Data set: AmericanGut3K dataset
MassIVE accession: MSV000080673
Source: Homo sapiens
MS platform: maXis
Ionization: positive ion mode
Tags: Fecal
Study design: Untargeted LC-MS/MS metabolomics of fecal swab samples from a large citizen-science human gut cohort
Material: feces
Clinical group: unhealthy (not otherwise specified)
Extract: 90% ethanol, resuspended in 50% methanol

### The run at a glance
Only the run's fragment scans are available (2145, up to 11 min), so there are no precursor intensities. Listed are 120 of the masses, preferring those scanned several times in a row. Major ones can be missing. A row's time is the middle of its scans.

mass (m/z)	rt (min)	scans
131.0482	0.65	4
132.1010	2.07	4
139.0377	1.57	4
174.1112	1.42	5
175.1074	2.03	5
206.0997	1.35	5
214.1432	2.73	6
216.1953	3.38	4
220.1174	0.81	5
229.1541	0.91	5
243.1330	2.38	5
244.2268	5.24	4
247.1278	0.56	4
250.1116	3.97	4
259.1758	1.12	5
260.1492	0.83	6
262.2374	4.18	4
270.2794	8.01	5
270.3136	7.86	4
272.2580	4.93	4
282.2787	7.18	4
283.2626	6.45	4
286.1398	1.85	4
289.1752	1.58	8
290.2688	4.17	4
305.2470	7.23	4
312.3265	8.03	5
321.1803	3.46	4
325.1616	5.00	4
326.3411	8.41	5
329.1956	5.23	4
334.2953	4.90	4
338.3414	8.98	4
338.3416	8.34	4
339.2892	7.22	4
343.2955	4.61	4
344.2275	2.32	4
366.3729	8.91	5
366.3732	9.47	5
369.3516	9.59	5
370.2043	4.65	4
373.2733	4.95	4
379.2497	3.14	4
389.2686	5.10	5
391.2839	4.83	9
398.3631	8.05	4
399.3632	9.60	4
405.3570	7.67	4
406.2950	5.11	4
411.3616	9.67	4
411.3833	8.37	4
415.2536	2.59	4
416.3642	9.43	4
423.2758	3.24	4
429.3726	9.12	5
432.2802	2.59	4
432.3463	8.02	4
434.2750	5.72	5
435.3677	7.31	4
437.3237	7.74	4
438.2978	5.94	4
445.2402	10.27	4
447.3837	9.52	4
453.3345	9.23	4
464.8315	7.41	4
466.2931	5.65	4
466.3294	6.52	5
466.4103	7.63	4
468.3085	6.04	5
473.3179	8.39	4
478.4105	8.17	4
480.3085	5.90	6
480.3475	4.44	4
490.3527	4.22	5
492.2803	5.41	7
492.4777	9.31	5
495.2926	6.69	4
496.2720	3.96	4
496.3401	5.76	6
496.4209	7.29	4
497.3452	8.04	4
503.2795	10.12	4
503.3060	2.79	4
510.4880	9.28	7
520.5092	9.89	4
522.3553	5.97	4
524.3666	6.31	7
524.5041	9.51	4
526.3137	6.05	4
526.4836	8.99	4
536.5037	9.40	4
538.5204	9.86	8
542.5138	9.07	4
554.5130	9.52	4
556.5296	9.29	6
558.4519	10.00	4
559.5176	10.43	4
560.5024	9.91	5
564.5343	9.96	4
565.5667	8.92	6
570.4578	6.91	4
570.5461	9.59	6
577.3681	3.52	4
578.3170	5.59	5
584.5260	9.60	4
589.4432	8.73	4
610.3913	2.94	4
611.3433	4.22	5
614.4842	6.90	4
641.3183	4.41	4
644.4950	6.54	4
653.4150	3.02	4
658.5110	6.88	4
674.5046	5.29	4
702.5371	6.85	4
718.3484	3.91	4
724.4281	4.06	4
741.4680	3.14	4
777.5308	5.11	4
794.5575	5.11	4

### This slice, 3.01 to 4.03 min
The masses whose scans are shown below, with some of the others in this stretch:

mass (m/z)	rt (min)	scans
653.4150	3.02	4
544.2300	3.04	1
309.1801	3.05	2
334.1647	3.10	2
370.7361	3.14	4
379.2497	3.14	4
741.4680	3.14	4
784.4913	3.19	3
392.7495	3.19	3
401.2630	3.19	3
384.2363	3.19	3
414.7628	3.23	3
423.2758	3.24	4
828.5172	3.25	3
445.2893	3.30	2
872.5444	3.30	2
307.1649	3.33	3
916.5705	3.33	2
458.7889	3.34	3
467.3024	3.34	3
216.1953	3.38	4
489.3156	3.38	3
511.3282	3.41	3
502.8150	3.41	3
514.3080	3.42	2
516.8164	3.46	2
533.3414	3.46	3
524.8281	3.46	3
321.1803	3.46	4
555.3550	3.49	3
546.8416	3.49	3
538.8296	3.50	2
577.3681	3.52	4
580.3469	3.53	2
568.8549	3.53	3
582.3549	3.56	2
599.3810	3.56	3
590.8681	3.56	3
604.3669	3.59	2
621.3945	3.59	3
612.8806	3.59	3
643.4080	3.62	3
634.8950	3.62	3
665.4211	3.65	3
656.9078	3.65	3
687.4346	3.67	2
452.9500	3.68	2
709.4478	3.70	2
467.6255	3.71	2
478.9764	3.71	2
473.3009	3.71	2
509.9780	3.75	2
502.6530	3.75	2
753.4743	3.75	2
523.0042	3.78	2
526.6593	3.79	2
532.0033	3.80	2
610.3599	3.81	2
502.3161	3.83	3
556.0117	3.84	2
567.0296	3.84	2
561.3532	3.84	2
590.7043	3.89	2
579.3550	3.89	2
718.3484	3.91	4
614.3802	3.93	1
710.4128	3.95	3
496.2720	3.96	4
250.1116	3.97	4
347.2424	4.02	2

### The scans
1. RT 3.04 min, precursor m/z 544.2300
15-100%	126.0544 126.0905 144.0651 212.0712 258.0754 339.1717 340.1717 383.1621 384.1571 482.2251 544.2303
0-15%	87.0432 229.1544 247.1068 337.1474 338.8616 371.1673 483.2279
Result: By mass alone: 144.0651 C6H10NO3+, 87.0432 C4H7O2+. Formula: undetermined. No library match.

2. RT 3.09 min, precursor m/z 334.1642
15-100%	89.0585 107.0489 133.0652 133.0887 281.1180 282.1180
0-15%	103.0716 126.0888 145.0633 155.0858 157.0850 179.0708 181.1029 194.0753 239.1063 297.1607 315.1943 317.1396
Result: Best ion formula, uncertain: C18H24NO5+. This scan alone may not settle the call.

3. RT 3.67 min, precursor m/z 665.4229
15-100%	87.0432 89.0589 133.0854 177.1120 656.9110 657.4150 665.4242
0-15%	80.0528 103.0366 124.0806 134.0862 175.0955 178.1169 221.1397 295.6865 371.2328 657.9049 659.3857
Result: Best ion formula, uncertain: C32H66KO11+. This scan alone may not settle the call.
Ranked candidates for C32H66O11 [M+K]+: 0.24 CCCCCCCCCCCCOCCOCCOCCOCCOCCOCCOCCOCCOCCOCCO | 0.76 not listed
Assigned peaks: 87.0432 = C4H7O2+ | 89.0589 = C4H9O2+ | 133.0854 = C6H13O3+ | 175.0955 = C8H15O4+ | 177.1120 = C8H17O4+ | 665.4242 = C32H66KO11+ (precursor)

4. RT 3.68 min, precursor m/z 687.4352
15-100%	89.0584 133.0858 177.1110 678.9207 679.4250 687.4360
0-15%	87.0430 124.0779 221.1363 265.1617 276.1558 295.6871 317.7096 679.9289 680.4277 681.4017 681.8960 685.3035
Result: By mass alone: 133.0858 C6H13O3+, 89.0584 C4H9O2+, 87.0430 C4H7O2+. Possible markers: 133.0858 (polyethylene glycol unit), 89.0584 (polyethylene glycol unit). Formula: undetermined. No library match.

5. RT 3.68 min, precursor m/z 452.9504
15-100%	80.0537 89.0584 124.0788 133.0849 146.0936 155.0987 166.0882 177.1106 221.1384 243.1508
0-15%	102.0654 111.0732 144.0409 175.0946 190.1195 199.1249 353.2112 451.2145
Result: By mass alone: 89.0584 C4H9O2+. Possible markers: 89.0584 (polyethylene glycol unit). Candidate ion formulas, none certain: C12H17BrCl2KN4O3+, score 0.27. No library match.

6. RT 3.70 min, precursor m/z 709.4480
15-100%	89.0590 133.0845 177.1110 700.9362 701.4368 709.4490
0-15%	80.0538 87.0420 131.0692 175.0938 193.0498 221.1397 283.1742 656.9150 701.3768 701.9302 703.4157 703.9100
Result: Best ion formula, uncertain: C34H65N2O13+. This ion alone may not settle the call.

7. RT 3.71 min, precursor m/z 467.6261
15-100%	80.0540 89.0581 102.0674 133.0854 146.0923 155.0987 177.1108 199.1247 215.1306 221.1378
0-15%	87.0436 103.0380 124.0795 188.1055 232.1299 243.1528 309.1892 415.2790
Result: By mass alone: 103.0380 C4H7O3+, 89.0581 C4H9O2+, 87.0436 C4H7O2+. Possible markers: 89.0581 (polyethylene glycol unit). Formula: undetermined. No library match.

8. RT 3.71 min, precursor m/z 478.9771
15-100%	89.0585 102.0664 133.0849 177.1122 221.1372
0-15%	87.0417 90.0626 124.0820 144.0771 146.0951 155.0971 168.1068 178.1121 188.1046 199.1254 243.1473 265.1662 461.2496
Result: By mass alone: 146.0951 C10H12N+, 89.0585 C4H9O2+. Possible markers: 89.0585 (polyethylene glycol unit). Formula: undetermined. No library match.

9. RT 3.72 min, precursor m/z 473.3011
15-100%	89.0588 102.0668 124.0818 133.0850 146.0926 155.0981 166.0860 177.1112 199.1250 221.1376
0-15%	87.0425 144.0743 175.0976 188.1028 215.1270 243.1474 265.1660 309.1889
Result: By mass alone: 89.0588 C4H9O2+, 87.0425 C4H7O2+. Possible markers: 89.0588 (polyethylene glycol unit). Formula: undetermined. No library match.

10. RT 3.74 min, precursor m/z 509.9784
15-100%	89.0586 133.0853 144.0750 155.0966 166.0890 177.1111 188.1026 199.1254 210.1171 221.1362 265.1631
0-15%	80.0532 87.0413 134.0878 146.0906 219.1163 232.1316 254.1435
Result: By mass alone: 146.0906 C5H12N3O2+, 144.0750 C5H10N3O2+, 89.0586 C4H9O2+. Possible markers: 89.0586 (polyethylene glycol unit). Formula: undetermined. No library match.

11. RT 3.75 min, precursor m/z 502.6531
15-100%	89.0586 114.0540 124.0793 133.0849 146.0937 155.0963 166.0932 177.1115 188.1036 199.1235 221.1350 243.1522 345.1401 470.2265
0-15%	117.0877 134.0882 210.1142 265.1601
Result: By mass alone: 114.0540 C5H8NO2+, 89.0586 C4H9O2+. Possible markers: 89.0586 (polyethylene glycol unit). Formula: undetermined. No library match.

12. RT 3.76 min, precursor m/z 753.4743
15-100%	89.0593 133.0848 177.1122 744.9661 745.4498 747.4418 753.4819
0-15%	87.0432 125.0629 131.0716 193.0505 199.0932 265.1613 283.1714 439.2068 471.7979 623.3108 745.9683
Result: By mass alone: 89.0593 C4H9O2+, 87.0432 C4H7O2+. Possible markers: 89.0593 (polyethylene glycol unit). Formula: undetermined. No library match.

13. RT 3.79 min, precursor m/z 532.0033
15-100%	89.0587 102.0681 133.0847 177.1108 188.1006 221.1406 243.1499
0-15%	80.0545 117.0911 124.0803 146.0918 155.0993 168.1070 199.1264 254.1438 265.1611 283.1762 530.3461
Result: By mass alone: 117.0911 C6H13O2+, 89.0587 C4H9O2+. Possible markers: 89.0587 (polyethylene glycol unit). Formula: undetermined. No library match.

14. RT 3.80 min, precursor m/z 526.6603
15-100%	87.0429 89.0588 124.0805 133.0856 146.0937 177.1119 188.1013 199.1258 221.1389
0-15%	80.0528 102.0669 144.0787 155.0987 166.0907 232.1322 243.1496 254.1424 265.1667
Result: By mass alone: 133.0856 C6H13O3+, 89.0588 C4H9O2+, 87.0429 C4H7O2+. Possible markers: 133.0856 (polyethylene glycol unit), 89.0588 (polyethylene glycol unit). Formula: undetermined. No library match.

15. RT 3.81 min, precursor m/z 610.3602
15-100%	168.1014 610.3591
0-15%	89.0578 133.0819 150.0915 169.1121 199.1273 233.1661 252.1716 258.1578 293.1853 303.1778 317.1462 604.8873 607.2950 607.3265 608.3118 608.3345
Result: C33H48N5O6+; most likely C33H47N5O6 as [M+H]+. No structure assigned. This scan alone may not settle the call.
Assigned peaks: 150.0915 = C9H12NO+ | 168.1014 = C9H14NO2+ | 252.1716 = C18H22N+ | 258.1578 = C15H20N3O+ | 293.1853 = C16H25N2O3+ | 610.3591 = C33H48N5O6+ (precursor)

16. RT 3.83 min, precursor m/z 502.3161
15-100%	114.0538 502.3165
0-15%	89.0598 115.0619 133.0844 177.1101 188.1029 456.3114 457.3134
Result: Best ion formula, uncertain: C29H44NO6+.
Assigned peaks: 114.0538 = C5H8NO2+ | 502.3165 = C29H44NO6+ (precursor)

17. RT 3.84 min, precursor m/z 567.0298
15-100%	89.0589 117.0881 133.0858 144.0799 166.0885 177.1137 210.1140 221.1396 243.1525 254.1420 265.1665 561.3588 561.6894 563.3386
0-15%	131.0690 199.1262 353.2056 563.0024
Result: By mass alone: 144.0799 C10H10N+, 133.0858 C6H13O3+, 89.0589 C4H9O2+. Possible markers: 133.0858 (polyethylene glycol unit), 89.0589 (polyethylene glycol unit). Formula: undetermined. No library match.

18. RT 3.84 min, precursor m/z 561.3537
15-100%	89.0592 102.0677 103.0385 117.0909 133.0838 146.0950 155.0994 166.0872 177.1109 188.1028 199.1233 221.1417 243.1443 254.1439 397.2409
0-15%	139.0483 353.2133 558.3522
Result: By mass alone: 146.0950 C10H12N+, 117.0909 C6H13O2+, 103.0385 C4H7O3+, 89.0592 C4H9O2+. Possible markers: 89.0592 (polyethylene glycol unit). Formula: undetermined. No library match.

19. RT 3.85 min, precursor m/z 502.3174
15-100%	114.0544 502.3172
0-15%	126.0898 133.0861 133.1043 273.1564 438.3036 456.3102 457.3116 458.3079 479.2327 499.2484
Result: Best ion formula, uncertain: C29H44NO6+. This scan alone may not settle the call.
Assigned peaks: 114.0544 = C5H8NO2+ | 456.3102 = C28H42NO4+ (loss of CH2O2) | 502.3172 = C29H44NO6+ (precursor)

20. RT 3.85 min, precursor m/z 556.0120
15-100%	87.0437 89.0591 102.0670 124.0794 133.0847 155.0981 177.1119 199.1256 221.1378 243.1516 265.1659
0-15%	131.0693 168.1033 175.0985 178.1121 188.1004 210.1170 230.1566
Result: By mass alone: 89.0591 C4H9O2+, 87.0437 C4H7O2+. Possible markers: 89.0591 (polyethylene glycol unit). Formula: undetermined. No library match.

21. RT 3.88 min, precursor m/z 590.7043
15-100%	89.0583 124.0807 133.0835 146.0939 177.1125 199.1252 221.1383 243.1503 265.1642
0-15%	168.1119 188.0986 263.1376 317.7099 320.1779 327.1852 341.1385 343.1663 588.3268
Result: By mass alone: 89.0583 C4H9O2+. Possible markers: 89.0583 (polyethylene glycol unit). Formula: undetermined. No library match.

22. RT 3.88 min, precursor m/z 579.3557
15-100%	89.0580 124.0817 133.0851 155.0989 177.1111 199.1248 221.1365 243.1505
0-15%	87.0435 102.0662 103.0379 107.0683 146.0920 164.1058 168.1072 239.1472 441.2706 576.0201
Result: Best ion formula, uncertain: C32H51O9+. This scan alone may not settle the call.
Assigned peaks: 87.0435 = C4H7O2+ | 103.0379 = C4H7O3+ | 239.1472 = C10H23O6+

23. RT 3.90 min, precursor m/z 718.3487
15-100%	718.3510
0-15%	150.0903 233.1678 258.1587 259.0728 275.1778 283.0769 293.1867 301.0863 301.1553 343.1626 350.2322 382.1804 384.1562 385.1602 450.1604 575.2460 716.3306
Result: Candidate ion formulas, none certain: C43H48N3O7+, score 0.14. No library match.

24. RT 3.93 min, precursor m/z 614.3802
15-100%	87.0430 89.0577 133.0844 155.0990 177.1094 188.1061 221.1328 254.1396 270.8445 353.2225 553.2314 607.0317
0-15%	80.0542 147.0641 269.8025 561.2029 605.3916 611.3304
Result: Best ion formula, uncertain: C32H57NO8P+. This scan alone may not settle the call.

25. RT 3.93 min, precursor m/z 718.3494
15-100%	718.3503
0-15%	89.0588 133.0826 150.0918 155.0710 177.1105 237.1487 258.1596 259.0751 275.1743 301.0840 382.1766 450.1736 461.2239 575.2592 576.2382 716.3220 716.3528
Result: By mass alone: 89.0588 C4H9O2+. Possible markers: 89.0588 (polyethylene glycol unit). Formula: undetermined. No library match.

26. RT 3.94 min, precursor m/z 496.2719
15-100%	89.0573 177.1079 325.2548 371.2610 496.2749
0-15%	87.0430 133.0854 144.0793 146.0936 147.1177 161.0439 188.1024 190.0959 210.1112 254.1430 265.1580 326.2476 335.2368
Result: By mass alone: 144.0793 C10H10N+, 87.0430 C4H7O2+. Formula: undetermined. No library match.

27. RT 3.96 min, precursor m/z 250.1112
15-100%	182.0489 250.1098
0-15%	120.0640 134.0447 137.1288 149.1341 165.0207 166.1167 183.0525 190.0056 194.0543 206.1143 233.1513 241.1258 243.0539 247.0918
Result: Best ion formula, uncertain: C11H16N5S+. This scan alone may not settle the call.
Ranked candidates for C11H15N5S [M+H]+: 0.17 N-(3-methylbut-2-enyl)-2-methylsulfanyl-7H-purin-6-amine, CSc1nc(NCC=C(C)C)c2[nH]cnc2n1 | 0.83 not listed
Assigned peaks: 134.0447 = C5H4N5+ | 182.0489 = C6H8N5S+ (loss of C5H8) | 250.1098 = C11H16N5S+ (precursor)

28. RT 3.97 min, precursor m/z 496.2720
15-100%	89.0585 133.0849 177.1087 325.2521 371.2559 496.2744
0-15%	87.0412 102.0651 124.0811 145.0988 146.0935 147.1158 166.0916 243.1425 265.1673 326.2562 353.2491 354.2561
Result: By mass alone: 147.1158 C11H15+, 102.0651 C3H8N3O+, 89.0585 C4H9O2+. Possible markers: 89.0585 (polyethylene glycol unit). Formula: undetermined. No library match.

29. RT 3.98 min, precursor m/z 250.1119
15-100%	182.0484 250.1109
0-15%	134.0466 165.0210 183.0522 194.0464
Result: C11H16N5S+; most likely C11H15N5S as [M+H]+. No structure assigned. This scan alone may not settle the call.
Ranked candidates for C11H15N5S [M+H]+: 0.17 N-(3-methylbut-2-enyl)-2-methylsulfanyl-7H-purin-6-amine, CSc1nc(NCC=C(C)C)c2[nH]cnc2n1 | 0.83 not listed
Assigned peaks: 165.0210 = C6H5N4S+ (loss of C5H11N) | 182.0484 = C6H8N5S+ (loss of C5H8) | 250.1109 = C11H16N5S+ (precursor)

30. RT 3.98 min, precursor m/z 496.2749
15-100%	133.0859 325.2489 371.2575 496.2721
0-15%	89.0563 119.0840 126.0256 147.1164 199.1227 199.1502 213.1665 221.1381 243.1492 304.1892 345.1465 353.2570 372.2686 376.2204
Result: Best ion formula, uncertain: C26H42NO6S+. This scan alone may not settle the call.
Assigned peaks: 119.0840 = C9H11+ | 147.1164 = C11H15+ | 199.1502 = C12H23S+ | 213.1665 = C13H25S+ | 304.1892 = C18H26NO3+ | 325.2489 = C23H33O+ | 372.2686 = C24H38NS+ | 376.2204 = C22H32O5+• | 496.2721 = C26H42NO6S+ (precursor)

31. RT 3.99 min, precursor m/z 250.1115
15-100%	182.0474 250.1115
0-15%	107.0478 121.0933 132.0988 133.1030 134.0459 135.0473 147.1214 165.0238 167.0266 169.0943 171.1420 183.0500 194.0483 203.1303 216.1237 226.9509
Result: C11H16N5S+; most likely C11H15N5S as [M+H]+. No structure assigned. This scan alone may not settle the call.
Ranked candidates for C11H15N5S [M+H]+: 0.17 N-(3-methylbut-2-enyl)-2-methylsulfanyl-7H-purin-6-amine, CSc1nc(NCC=C(C)C)c2[nH]cnc2n1 | 0.83 not listed
Assigned peaks: 134.0459 = C5H4N5+ | 182.0474 = C6H8N5S+ (loss of C5H8) | 194.0483 = C7H8N5S+ (loss of C4H8) | 216.1237 = C11H14N5+ (loss of H2S) | 250.1115 = C11H16N5S+ (precursor)

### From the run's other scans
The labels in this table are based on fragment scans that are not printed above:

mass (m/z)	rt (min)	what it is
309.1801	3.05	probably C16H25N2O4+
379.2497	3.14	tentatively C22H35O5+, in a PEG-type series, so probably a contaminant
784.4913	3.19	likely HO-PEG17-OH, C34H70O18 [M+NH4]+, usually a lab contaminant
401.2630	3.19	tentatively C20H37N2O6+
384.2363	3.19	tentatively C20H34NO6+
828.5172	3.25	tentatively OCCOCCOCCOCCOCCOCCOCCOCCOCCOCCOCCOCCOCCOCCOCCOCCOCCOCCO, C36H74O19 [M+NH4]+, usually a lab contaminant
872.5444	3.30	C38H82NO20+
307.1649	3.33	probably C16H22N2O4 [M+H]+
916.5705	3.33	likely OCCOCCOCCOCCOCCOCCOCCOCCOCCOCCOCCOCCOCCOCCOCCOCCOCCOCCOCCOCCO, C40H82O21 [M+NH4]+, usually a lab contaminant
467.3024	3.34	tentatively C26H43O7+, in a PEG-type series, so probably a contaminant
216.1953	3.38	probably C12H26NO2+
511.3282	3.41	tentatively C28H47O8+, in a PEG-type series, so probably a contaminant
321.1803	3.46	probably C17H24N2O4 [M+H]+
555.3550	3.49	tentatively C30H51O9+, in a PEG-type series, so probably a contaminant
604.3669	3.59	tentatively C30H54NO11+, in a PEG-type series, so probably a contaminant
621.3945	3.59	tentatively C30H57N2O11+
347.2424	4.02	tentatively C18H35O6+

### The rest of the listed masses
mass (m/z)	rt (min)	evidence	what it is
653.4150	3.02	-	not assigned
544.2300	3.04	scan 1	not assigned
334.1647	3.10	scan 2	tentatively C18H24NO5+
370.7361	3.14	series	probably a PEG-type polymer or detergent, in a series 44.026 Da apart in neutral mass
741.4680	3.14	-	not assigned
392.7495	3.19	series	probably a PEG-type polymer or detergent, in a series 44.026 Da apart in neutral mass
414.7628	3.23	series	probably a PEG-type polymer or detergent, in a series 44.026 Da apart in neutral mass
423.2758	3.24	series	probably a PEG-type polymer or detergent, in a series 44.026 Da apart in neutral mass
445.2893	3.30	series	probably a PEG-type polymer or detergent, in a series 44.026 Da apart in neutral mass
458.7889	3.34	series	probably a PEG-type polymer or detergent, in a series 44.026 Da apart in neutral mass
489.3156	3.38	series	probably a PEG-type polymer or detergent, in a series 44.026 Da apart in neutral mass
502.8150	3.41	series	probably a PEG-type polymer or detergent, in a series 44.026 Da apart in neutral mass
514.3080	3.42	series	probably a PEG-type polymer or detergent, in a series 44.026 Da apart in neutral mass
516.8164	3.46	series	probably a PEG-type polymer or detergent, in a series 44.026 Da apart in neutral mass
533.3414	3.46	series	probably a PEG-type polymer or detergent, in a series 44.026 Da apart in neutral mass
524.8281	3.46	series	probably a PEG-type polymer or detergent, in a series 44.026 Da apart in neutral mass
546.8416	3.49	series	probably a PEG-type polymer or detergent, in a series 44.026 Da apart in neutral mass
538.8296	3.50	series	probably a PEG-type polymer or detergent, in a series 44.026 Da apart in neutral mass
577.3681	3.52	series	probably a PEG-type polymer or detergent, in a series 44.026 Da apart in neutral mass
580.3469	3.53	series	probably a PEG-type polymer or detergent, in a series 44.026 Da apart in neutral mass
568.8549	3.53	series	probably a PEG-type polymer or detergent, in a series 44.026 Da apart in neutral mass
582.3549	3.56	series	probably a PEG-type polymer or detergent, in a series 44.026 Da apart in neutral mass
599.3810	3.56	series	probably a PEG-type polymer or detergent, in a series 44.026 Da apart in neutral mass
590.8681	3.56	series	probably a PEG-type polymer or detergent, in a series 44.026 Da apart in neutral mass
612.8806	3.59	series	probably a PEG-type polymer or detergent, in a series 44.026 Da apart in neutral mass
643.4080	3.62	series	probably a PEG-type polymer or detergent, in a series 44.026 Da apart in neutral mass
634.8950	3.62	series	probably a PEG-type polymer or detergent, in a series 44.026 Da apart in neutral mass
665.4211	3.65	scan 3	tentatively C32H66KO11+, in a PEG-type series, so probably a contaminant
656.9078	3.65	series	probably a PEG-type polymer or detergent, in a series 44.026 Da apart in neutral mass
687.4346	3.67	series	probably a PEG-type polymer or detergent, in a series 44.026 Da apart in neutral mass
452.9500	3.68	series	probably a PEG-type polymer or detergent, in a series 44.026 Da apart in neutral mass
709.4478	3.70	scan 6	tentatively C34H65N2O13+
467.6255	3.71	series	probably a PEG-type polymer or detergent, in a series 44.026 Da apart in neutral mass
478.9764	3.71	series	probably a PEG-type polymer or detergent, in a series 44.026 Da apart in neutral mass
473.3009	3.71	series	probably a PEG-type polymer or detergent, in a series 44.026 Da apart in neutral mass
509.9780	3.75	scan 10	not assigned
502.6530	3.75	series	probably a PEG-type polymer or detergent, in a series 44.026 Da apart in neutral mass
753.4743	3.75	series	probably a PEG-type polymer or detergent, in a series 44.026 Da apart in neutral mass
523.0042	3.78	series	probably a PEG-type polymer or detergent, in a series 44.026 Da apart in neutral mass
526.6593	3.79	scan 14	not assigned
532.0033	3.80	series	probably a PEG-type polymer or detergent, in a series 44.026 Da apart in neutral mass
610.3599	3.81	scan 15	probably C33H47N5O6 [M+H]+
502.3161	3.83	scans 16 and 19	tentatively C29H44NO6+
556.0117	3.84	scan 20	not assigned
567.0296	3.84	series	probably a PEG-type polymer or detergent, in a series 44.026 Da apart in neutral mass
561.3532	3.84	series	probably a PEG-type polymer or detergent, in a series 44.026 Da apart in neutral mass
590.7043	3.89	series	probably a PEG-type polymer or detergent, in a series 44.026 Da apart in neutral mass
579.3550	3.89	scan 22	tentatively C32H51O9+
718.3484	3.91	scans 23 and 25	not assigned
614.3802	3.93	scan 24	tentatively C32H57NO8P+
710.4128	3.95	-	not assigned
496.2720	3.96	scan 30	tentatively C26H42NO6S+
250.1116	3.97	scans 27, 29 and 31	probably C11H15N5S [M+H]+